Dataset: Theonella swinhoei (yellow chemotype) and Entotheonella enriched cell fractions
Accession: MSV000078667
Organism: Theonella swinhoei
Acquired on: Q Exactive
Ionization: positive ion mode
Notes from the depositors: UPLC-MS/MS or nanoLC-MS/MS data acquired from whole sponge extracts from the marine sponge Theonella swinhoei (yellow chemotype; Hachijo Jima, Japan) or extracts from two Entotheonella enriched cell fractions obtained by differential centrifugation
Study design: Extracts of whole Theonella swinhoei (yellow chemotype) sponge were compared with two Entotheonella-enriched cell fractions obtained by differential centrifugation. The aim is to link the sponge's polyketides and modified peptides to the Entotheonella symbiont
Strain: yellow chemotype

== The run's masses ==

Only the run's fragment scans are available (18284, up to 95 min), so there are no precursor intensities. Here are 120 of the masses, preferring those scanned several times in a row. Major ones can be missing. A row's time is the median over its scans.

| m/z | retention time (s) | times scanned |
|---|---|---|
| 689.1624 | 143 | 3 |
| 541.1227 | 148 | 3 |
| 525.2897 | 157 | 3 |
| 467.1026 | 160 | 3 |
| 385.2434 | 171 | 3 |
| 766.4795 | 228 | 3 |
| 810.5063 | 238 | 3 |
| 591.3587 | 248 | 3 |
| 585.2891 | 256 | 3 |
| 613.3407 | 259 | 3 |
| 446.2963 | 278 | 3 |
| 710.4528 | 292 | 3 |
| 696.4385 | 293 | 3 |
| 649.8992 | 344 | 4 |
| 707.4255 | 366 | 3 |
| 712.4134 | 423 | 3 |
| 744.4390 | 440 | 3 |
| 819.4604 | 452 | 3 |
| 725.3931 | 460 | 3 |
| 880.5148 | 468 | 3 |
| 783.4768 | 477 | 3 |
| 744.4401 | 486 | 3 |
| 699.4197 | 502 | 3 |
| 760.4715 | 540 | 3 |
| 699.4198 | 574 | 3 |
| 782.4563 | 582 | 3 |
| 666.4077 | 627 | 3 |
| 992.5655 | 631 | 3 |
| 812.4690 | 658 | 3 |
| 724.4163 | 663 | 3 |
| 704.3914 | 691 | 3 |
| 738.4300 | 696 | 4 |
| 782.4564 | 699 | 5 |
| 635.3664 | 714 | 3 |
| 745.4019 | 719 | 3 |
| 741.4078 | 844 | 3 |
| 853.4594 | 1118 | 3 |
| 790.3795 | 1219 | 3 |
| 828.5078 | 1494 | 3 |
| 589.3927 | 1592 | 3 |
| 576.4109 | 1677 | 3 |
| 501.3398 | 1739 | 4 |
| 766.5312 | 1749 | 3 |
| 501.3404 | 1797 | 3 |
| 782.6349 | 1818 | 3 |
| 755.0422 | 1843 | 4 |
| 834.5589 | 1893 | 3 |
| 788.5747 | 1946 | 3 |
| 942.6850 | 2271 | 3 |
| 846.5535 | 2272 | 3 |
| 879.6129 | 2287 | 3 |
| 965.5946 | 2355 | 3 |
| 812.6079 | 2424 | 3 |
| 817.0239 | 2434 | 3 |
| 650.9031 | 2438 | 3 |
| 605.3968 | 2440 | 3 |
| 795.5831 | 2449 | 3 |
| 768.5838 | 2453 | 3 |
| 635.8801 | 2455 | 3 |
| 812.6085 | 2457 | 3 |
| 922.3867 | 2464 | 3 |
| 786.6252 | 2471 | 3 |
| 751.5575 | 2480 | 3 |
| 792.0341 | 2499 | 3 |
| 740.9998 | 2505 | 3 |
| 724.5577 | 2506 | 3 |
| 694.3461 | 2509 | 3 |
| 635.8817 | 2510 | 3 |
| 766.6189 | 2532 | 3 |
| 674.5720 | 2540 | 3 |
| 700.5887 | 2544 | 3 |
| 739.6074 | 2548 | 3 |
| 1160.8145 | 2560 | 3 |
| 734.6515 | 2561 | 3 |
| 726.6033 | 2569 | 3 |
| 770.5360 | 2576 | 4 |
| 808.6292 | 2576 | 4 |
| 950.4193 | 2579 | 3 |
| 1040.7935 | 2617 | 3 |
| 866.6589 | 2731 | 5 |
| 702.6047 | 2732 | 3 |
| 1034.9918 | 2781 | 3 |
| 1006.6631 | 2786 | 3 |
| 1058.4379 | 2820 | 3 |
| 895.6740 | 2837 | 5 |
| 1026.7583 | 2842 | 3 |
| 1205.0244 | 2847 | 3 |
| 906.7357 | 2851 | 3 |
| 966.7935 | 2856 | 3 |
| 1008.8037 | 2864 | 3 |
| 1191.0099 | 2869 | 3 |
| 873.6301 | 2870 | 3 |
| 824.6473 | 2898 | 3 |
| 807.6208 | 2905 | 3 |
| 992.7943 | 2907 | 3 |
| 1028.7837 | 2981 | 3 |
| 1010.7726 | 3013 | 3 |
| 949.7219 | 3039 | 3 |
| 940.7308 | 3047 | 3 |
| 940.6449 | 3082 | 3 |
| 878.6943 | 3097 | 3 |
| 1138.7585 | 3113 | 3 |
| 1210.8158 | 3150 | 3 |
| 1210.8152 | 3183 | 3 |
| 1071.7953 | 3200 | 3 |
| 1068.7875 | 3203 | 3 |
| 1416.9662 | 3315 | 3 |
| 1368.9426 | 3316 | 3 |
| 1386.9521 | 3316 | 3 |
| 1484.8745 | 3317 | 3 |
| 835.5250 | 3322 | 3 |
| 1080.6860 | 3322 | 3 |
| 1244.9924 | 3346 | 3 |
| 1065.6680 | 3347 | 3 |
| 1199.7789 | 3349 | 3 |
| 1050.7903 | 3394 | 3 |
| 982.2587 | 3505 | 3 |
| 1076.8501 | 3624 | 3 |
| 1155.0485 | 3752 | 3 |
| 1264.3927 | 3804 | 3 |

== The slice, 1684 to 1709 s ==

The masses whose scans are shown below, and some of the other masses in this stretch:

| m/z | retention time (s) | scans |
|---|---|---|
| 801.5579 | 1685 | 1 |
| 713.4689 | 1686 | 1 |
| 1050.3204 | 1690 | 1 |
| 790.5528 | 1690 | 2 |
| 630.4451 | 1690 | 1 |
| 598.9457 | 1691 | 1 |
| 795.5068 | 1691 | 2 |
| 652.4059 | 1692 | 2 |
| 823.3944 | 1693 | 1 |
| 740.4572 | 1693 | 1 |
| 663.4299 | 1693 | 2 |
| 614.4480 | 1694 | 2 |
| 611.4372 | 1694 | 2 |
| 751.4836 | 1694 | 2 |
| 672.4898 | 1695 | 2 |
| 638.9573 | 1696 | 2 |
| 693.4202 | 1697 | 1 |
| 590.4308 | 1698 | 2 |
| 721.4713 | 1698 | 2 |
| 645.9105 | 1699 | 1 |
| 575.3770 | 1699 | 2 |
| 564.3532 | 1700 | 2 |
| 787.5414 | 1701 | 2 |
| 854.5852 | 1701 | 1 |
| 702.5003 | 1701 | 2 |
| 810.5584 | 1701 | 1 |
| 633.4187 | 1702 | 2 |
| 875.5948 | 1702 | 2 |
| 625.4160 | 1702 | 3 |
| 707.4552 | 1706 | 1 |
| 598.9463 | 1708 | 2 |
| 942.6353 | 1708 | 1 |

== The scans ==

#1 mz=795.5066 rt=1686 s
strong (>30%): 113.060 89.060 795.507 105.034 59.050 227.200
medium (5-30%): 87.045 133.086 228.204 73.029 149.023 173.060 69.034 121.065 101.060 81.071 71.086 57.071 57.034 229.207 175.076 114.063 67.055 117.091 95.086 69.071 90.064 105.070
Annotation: Low-mass fragments fit 89.060 C4H9O2+, 87.045 C4H7O2+, 81.071 C6H9+, 73.029 C3H5O2+, 71.086 C5H11+, 69.071 C5H9+, 67.055 C5H7+, 59.050 C3H7O+, 57.071 C4H9+, 57.034 C3H5O+. Often a marker: 89.060 (polyethylene glycol unit); isomers are possible.

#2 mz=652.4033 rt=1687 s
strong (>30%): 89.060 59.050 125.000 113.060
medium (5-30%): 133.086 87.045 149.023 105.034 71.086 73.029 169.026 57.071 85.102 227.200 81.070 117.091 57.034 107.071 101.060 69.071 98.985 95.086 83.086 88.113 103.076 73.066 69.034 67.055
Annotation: Ion formula probably C30H63KNO11+. This ion alone may not settle the call.
Fragment ions:
m/z 57.034 C3H5O+
m/z 57.071 C4H9+
m/z 59.050 C3H7O+
m/z 67.055 C5H7+
m/z 69.034 C4H5O+
m/z 69.071 C5H9+
m/z 71.086 C5H11+
m/z 73.029 C3H5O2+
m/z 73.066 C4H9O+
m/z 81.070 C6H9+
m/z 83.086 C6H11+
m/z 85.102 C6H13+
m/z 87.045 C4H7O2+
m/z 88.113 C5H14N+
m/z 89.060 C4H9O2+
m/z 95.086 C7H11+
m/z 98.985 C2H4KO2+
m/z 101.060 C5H9O2+
m/z 103.076 C5H11O2+
m/z 105.034 C7H5O+
m/z 107.071 C4H11O3+
m/z 113.060 C6H9O2+
m/z 117.091 C6H13O2+
m/z 125.000 C4H6KO2+
m/z 169.026 C6H10KO3+
m/z 227.200 C14H27O2+

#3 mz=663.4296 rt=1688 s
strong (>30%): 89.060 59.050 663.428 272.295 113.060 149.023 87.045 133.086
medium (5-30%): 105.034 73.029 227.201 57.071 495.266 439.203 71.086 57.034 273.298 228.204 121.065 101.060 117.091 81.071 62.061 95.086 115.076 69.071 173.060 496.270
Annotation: Likely CCCCCCCCCCCC(=O)OCCOCCOCCOCCOCCOCCOCCOCCOCCOCCO or a close isomer (C32H64O12, [M+Na]+). Class: Fatty Acyls. This ion alone may not settle the call.
Fragment ions:
m/z 57.034 C3H5O+
m/z 57.071 C4H9+
m/z 59.050 C3H7O+
m/z 69.071 C5H9+
m/z 71.086 C5H11+
m/z 73.029 C3H5O2+
m/z 81.071 C6H9+
m/z 87.045 C4H7O2+
m/z 89.060 C4H9O2+
m/z 95.086 C7H11+
m/z 101.060 C5H9O2+
m/z 105.034 C7H5O+
m/z 113.060 C6H9O2+
m/z 115.076 C6H11O2+
m/z 117.091 C6H13O2+
m/z 121.065 C8H9O+
m/z 227.201 C14H27O2+
m/z 663.428 precursor

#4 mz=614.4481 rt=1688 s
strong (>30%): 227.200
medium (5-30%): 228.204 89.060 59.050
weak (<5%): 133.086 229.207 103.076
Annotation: [M+NH4]+ of C30H60O11; a weak lead is CCCCCCCCCCCC(=O)OCCOCCOCCOCCOCCOCCOCCOCCOCCO or something close to it. Class: Fatty Acyls.
Possible structures for C30H60O11 [M+NH4]+ (probability):
CCCCCCCCCCCC(=O)OCCOCCOCCOCCOCCOCCOCCOCCOCCO 0.37
other 0.63
Fragment ions:
m/z 59.050 C3H7O+
m/z 89.060 C4H9O2+
m/z 227.200 C14H27O2+

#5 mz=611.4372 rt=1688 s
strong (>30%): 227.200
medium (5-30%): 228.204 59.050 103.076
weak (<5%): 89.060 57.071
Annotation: Likely CCCCCCCCCCCC(=O)OCCOCCOCCOCCOCCOCCOCCOCCOCCOC or a close isomer (C31H62O11, [M+H]+).
Fragment ions:
m/z 59.050 C3H7O+
m/z 103.076 C5H11O2+
m/z 227.200 C14H27O2+

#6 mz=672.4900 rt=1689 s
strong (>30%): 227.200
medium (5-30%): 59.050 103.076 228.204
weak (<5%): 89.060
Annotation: Likely CCCCCCCCCCCC(=O)OCCOCCOCCOCCOCCOCCOCCOCCOCCOCCOC or a close isomer (C33H66O12, [M+NH4]+). Class: Fatty Acyls.
Fragment ions:
m/z 59.050 C3H7O+
m/z 103.076 C5H11O2+
m/z 227.200 C14H27O2+

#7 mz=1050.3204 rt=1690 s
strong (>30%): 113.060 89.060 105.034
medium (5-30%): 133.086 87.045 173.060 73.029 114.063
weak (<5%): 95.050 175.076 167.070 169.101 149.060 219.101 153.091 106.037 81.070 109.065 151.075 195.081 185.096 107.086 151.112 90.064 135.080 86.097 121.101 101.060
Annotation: Low-mass fragments fit 89.060 C4H9O2+, 87.045 C4H7O2+, 73.029 C3H5O2+. Often a marker: 89.060 (polyethylene glycol unit); isomers are possible.

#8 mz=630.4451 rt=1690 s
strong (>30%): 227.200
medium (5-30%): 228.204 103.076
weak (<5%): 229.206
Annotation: Ranked ion formulas (unconfirmed): C32H66NNaO7P+, score 0.09.

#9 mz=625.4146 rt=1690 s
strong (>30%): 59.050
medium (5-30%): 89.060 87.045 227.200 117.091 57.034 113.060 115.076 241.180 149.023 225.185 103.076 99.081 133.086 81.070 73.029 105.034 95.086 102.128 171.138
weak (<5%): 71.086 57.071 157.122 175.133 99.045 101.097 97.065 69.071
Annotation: Ranked ion formulas (unconfirmed): C31H61O12+, score 0.21. Low-mass fragments fit 102.128 C6H16N+, 89.060 C4H9O2+, 87.045 C4H7O2+, 81.070 C6H9+, 73.029 C3H5O2+, 59.050 C3H7O+, 57.034 C3H5O+. Often a marker: 89.060 (polyethylene glycol unit); isomers are possible.

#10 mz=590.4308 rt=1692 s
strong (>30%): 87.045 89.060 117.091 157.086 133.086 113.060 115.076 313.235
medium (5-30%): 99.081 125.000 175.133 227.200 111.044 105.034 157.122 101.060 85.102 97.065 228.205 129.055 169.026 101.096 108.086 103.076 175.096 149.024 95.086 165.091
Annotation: Low-mass fragments fit 89.060 C4H9O2+, 87.045 C4H7O2+, 85.102 C6H13+. Often a marker: 89.060 (polyethylene glycol unit); isomers are possible.

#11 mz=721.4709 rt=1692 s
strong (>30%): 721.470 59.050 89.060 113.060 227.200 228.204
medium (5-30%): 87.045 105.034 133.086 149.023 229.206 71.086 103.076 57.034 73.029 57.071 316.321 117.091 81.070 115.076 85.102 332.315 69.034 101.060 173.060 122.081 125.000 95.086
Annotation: [M+Na]+ of C35H70O13; a weak lead is CCCCCCCCCCCC(=O)OCCOCCOCCOCCOCCOCCOCCOCCOCCOCCOCCOC or something close to it. This ion alone may not settle the call.
Fragment ions:
m/z 57.034 C3H5O+
m/z 57.071 C4H9+
m/z 59.050 C3H7O+
m/z 69.034 C4H5O+
m/z 71.086 C5H11+
m/z 73.029 C3H5O2+
m/z 81.070 C6H9+
m/z 85.102 C6H13+
m/z 87.045 C4H7O2+
m/z 89.060 C4H9O2+
m/z 95.086 C7H11+
m/z 101.060 C5H9O2+
m/z 103.076 C5H11O2+
m/z 105.034 C7H5O+
m/z 113.060 C6H9O2+
m/z 115.076 C6H11O2+
m/z 117.091 C6H13O2+
m/z 227.200 C14H27O2+
m/z 721.470 precursor

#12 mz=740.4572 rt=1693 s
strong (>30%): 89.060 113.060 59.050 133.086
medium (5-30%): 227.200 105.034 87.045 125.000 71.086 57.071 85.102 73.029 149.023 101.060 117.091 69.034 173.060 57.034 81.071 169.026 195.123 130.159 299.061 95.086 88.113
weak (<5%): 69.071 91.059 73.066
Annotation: Ion formula probably C34H71KNO13+. This ion alone may not settle the call.
Fragment ions:
m/z 57.034 C3H5O+
m/z 57.071 C4H9+
m/z 59.050 C3H7O+
m/z 69.034 C4H5O+
m/z 69.071 C5H9+
m/z 71.086 C5H11+
m/z 73.029 C3H5O2+
m/z 73.066 C4H9O+
m/z 81.071 C6H9+
m/z 85.102 C6H13+
m/z 87.045 C4H7O2+
m/z 88.113 C5H14N+
m/z 89.060 C4H9O2+
m/z 95.086 C7H11+
m/z 101.060 C5H9O2+
m/z 105.034 C7H5O+
m/z 113.060 C6H9O2+
m/z 117.091 C6H13O2+
m/z 125.000 C4H6KO2+
m/z 130.159 C8H20N+
m/z 169.026 C6H10KO3+
m/z 195.123 C8H19O5+
m/z 227.200 C14H27O2+

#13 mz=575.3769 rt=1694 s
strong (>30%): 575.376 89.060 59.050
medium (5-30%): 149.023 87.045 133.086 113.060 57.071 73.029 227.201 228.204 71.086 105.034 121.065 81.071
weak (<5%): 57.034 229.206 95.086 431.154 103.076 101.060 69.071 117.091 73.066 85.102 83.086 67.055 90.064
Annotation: Likely formula C28H56O10 ([M+Na]+, ion C28H56NaO10+).
Possible structures for C28H56O10 [M+Na]+ (probability):
CCCCCCCCCCCC(=O)OCCOCCOCCOCCOCCOCCOCCOCCO 0.16
other 0.84
Fragment ions:
m/z 57.034 C3H5O+
m/z 57.071 C4H9+
m/z 59.050 C3H7O+
m/z 67.055 C5H7+
m/z 69.071 C5H9+
m/z 71.086 C5H11+
m/z 73.029 C3H5O2+
m/z 73.066 C4H9O+
m/z 81.071 C6H9+
m/z 83.086 C6H11+
m/z 85.102 C6H13+
m/z 87.045 C4H7O2+
m/z 89.060 C4H9O2+
m/z 95.086 C7H11+
m/z 101.060 C5H9O2+
m/z 103.076 C5H11O2+
m/z 105.034 C7H5O+
m/z 113.060 C6H9O2+
m/z 117.091 C6H13O2+
m/z 121.065 C8H9O+
m/z 227.201 C14H27O2+
m/z 575.376 precursor

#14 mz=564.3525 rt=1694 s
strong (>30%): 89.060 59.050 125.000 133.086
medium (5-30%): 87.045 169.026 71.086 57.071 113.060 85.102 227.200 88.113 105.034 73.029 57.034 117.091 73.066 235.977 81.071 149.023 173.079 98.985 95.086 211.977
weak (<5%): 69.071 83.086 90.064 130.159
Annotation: Likely formula C24H51O11P ([M+NH4]+, ion C24H55NO11P+).
Possible structures for C24H51O11P [M+NH4]+ (probability):
CCCCCCCCCCOCCOCCOCCOCCOCCOCCOCCOP(=O)(O)O (in silico) 0.17
other 0.83
Fragment ions:
m/z 57.034 C3H5O+
m/z 57.071 C4H9+
m/z 59.050 C3H7O+
m/z 69.071 C5H9+
m/z 71.086 C5H11+
m/z 73.029 C3H5O2+
m/z 73.066 C4H9O+
m/z 81.071 C6H9+
m/z 83.086 C6H11+
m/z 85.102 C6H13+
m/z 87.045 C4H7O2+
m/z 89.060 C4H9O2+
m/z 95.086 C7H11+
m/z 98.985 H4O4P+
m/z 105.034 C7H5O+
m/z 113.060 C6H9O2+
m/z 117.091 C6H13O2+
m/z 125.000 C2H6O4P+
m/z 169.026 C4H10O5P+
m/z 227.200 C14H27O2+

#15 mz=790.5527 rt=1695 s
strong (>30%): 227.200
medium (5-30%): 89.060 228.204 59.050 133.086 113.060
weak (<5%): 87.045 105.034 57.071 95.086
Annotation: Low-mass fragments fit 89.060 C4H9O2+, 59.050 C3H7O+. Often a marker: 89.060 (polyethylene glycol unit); isomers are possible.

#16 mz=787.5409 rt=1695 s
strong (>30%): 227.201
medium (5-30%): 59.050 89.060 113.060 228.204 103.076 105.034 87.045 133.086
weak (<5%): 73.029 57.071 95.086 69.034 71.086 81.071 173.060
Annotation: [M+H]+ of C39H78O15; a weak lead is CCCCCCCCCCCC(=O)OCCOCCOCCOCCOCCOCCOCCOCCOCCOCCOCCOCCOCCOC or something close to it.
Fragment ions:
m/z 59.050 C3H7O+
m/z 87.045 C4H7O2+
m/z 89.060 C4H9O2+
m/z 103.076 C5H11O2+
m/z 105.034 C7H5O+
m/z 113.060 C6H9O2+
m/z 227.201 C14H27O2+

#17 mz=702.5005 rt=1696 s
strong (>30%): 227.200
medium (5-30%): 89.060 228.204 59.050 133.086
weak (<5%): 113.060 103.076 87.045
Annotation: [M+NH4]+ of C34H68O13; a weak lead is CCCCCCCCCCCC(=O)OCCOCCOCCOCCOCCOCCOCCOCCOCCOCCOCCO or something close to it. Class: Fatty Acyls.
Fragment ions:
m/z 59.050 C3H7O+
m/z 89.060 C4H9O2+
m/z 227.200 C14H27O2+

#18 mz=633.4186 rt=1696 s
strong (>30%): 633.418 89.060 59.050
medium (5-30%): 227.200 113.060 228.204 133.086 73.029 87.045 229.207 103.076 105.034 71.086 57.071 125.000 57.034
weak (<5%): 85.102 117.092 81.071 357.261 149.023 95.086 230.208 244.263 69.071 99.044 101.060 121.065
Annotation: [M+Na]+ of C31H62O11; a weak lead is CCCCCCCCCCCC(=O)OCCOCCOCCOCCOCCOCCOCCOCCOCCOC or something close to it. This ion alone may not settle the call.
Fragment ions:
m/z 57.034 C3H5O+
m/z 57.071 C4H9+
m/z 59.050 C3H7O+
m/z 69.071 C5H9+
m/z 71.086 C5H11+
m/z 73.029 C3H5O2+
m/z 81.071 C6H9+
m/z 85.102 C6H13+
m/z 87.045 C4H7O2+
m/z 89.060 C4H9O2+
m/z 95.086 C7H11+
m/z 99.044 C5H7O2+
m/z 101.060 C5H9O2+
m/z 103.076 C5H11O2+
m/z 105.034 C7H5O+
m/z 113.060 C6H9O2+
m/z 117.092 C6H13O2+
m/z 121.065 C8H9O+
m/z 227.200 C14H27O2+
m/z 633.418 precursor

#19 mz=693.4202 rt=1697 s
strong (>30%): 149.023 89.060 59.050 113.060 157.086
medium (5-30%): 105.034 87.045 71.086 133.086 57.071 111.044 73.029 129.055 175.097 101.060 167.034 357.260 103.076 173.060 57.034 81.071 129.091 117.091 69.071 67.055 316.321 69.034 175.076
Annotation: [M+K]+ of C33H66O12; a weak lead is CCCCCCCCCCCC(=O)OCCOCCOCCOCCOCCOCCOCCOCCOCCOCCOC or something close to it. This ion alone may not settle the call.
Fragment ions:
m/z 57.034 C3H5O+
m/z 57.071 C4H9+
m/z 59.050 C3H7O+
m/z 67.055 C5H7+
m/z 69.034 C4H5O+
m/z 69.071 C5H9+
m/z 71.086 C5H11+
m/z 73.029 C3H5O2+
m/z 81.071 C6H9+
m/z 87.045 C4H7O2+
m/z 89.060 C4H9O2+
m/z 101.060 C5H9O2+
m/z 103.076 C5H11O2+
m/z 105.034 C7H5O+
m/z 111.044 C6H7O2+
m/z 113.060 C6H9O2+
m/z 117.091 C6H13O2+
m/z 129.055 C6H9O3+
m/z 129.091 C7H13O2+
m/z 157.086 C8H13O3+
m/z 167.034 C8H7O4+
m/z 175.076 C11H11O2+
m/z 175.097 C8H15O4+

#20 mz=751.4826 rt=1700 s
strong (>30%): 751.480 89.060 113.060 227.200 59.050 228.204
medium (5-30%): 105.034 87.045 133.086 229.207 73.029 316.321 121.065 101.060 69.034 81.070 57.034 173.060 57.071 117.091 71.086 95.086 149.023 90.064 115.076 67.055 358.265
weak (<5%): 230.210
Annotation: [M+Na]+ of C36H72O14; a weak lead is CCCCCCCCCCCC(=O)OCCOCCOCCOCCOCCOCCOCCOCCOCCOCCOCCOCCO or something close to it. Class: Fatty Acyls. This ion alone may not settle the call.
Fragment ions:
m/z 57.034 C3H5O+
m/z 57.071 C4H9+
m/z 59.050 C3H7O+
m/z 67.055 C5H7+
m/z 69.034 C4H5O+
m/z 71.086 C5H11+
m/z 73.029 C3H5O2+
m/z 81.070 C6H9+
m/z 87.045 C4H7O2+
m/z 89.060 C4H9O2+
m/z 95.086 C7H11+
m/z 101.060 C5H9O2+
m/z 105.034 C7H5O+
m/z 113.060 C6H9O2+
m/z 115.076 C6H11O2+
m/z 117.091 C6H13O2+
m/z 121.065 C8H9O+
m/z 227.200 C14H27O2+
m/z 751.480 precursor

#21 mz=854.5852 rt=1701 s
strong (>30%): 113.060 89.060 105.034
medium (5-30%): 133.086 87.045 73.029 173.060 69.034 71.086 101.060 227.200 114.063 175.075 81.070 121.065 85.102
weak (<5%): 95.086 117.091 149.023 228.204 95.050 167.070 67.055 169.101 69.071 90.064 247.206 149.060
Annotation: Low-mass fragments fit 89.060 C4H9O2+, 87.045 C4H7O2+, 85.102 C6H13+, 81.070 C6H9+, 73.029 C3H5O2+, 71.086 C5H11+. Often a marker: 89.060 (polyethylene glycol unit); isomers are possible.

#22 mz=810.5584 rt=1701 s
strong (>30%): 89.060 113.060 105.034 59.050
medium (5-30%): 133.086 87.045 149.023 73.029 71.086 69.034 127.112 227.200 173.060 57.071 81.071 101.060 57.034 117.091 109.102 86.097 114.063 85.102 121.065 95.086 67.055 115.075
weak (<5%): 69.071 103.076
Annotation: Low-mass fragments fit 89.060 C4H9O2+, 87.045 C4H7O2+, 86.097 C5H12N+, 85.102 C6H13+, 81.071 C6H9+, 73.029 C3H5O2+, 71.086 C5H11+, 67.055 C5H7+, 59.050 C3H7O+, 57.071 C4H9+, 57.034 C3H5O+. Often a marker: 89.060 (polyethylene glycol unit); isomers are possible.

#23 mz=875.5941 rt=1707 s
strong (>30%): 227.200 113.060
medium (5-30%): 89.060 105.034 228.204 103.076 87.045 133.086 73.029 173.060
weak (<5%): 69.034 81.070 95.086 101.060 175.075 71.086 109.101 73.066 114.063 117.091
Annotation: Ion formula probably C43H87O17+. This ion alone may not settle the call.
Fragment ions:
m/z 69.034 C4H5O+
m/z 73.029 C3H5O2+
m/z 87.045 C4H7O2+
m/z 89.060 C4H9O2+
m/z 103.076 C5H11O2+
m/z 105.034 C7H5O+
m/z 113.060 C6H9O2+
m/z 227.200 C14H27O2+

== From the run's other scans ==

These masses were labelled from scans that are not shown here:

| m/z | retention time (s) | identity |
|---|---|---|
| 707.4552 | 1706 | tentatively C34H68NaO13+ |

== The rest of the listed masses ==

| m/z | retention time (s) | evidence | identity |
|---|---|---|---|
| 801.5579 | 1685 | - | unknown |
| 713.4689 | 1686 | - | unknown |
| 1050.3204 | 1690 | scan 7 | unknown |
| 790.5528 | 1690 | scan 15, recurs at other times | unknown (perhaps background, or a peak's tail) |
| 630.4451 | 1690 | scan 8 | unknown |
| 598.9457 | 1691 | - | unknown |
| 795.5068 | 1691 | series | probably an ethoxylated polymer, one of a series 44.026 Da apart in neutral mass |
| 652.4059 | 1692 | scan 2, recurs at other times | tentatively C30H63KNO11+ (perhaps background, or a peak's tail) |
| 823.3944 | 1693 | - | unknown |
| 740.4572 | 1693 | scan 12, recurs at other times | tentatively C34H71KNO13+ (perhaps background, or a peak's tail) |
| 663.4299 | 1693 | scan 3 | likely CCCCCCCCCCCC(=O)OCCOCCOCCOCCOCCOCCOCCOCCOCCOCCO or an isomer, C32H64O12 [M+Na]+, usually a lab contaminant |
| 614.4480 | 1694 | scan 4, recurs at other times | tentatively CCCCCCCCCCCC(=O)OCCOCCOCCOCCOCCOCCOCCOCCOCCO or an isomer, C30H60O11 [M+NH4]+, usually a lab contaminant (perhaps background, or a peak's tail) |
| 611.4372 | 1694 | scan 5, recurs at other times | likely CCCCCCCCCCCC(=O)OCCOCCOCCOCCOCCOCCOCCOCCOCCOC or an isomer, C31H62O11 [M+H]+, usually a lab contaminant (perhaps background, or a peak's tail) |
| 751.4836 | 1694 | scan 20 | tentatively CCCCCCCCCCCC(=O)OCCOCCOCCOCCOCCOCCOCCOCCOCCOCCOCCOCCO or an isomer, C36H72O14 [M+Na]+, usually a lab contaminant |
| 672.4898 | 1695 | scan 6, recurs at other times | likely CCCCCCCCCCCC(=O)OCCOCCOCCOCCOCCOCCOCCOCCOCCOCCOC or an isomer, C33H66O12 [M+NH4]+, usually a lab contaminant (perhaps background, or a peak's tail) |
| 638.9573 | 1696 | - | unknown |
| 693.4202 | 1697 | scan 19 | tentatively CCCCCCCCCCCC(=O)OCCOCCOCCOCCOCCOCCOCCOCCOCCOCCOC or an isomer, C33H66O12 [M+K]+, usually a lab contaminant |
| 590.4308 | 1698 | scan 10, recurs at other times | unknown (perhaps background, or a peak's tail) |
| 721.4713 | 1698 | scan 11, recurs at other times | tentatively CCCCCCCCCCCC(=O)OCCOCCOCCOCCOCCOCCOCCOCCOCCOCCOCCOC or an isomer, C35H70O13 [M+Na]+, usually a lab contaminant (perhaps background, or a peak's tail) |
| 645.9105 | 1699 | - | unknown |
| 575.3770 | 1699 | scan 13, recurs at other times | probably C28H56O10 [M+Na]+ (perhaps background, or a peak's tail) |
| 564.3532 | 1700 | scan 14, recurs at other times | probably C24H51O11P [M+NH4]+ (perhaps background, or a peak's tail) |
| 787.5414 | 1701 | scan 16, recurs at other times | tentatively CCCCCCCCCCCC(=O)OCCOCCOCCOCCOCCOCCOCCOCCOCCOCCOCCOCCOCCOC or an isomer, C39H78O15 [M+H]+, usually a lab contaminant (perhaps background, or a peak's tail) |
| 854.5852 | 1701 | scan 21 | unknown |
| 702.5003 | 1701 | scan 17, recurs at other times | tentatively CCCCCCCCCCCC(=O)OCCOCCOCCOCCOCCOCCOCCOCCOCCOCCOCCO or an isomer, C34H68O13 [M+NH4]+, usually a lab contaminant (perhaps background, or a peak's tail) |
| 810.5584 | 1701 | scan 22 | unknown |
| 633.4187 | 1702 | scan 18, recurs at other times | tentatively CCCCCCCCCCCC(=O)OCCOCCOCCOCCOCCOCCOCCOCCOCCOC or an isomer, C31H62O11 [M+Na]+, usually a lab contaminant (perhaps background, or a peak's tail) |
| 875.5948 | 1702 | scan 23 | tentatively C43H87O17+ |
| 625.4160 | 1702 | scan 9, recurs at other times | unknown (perhaps background, or a peak's tail) |
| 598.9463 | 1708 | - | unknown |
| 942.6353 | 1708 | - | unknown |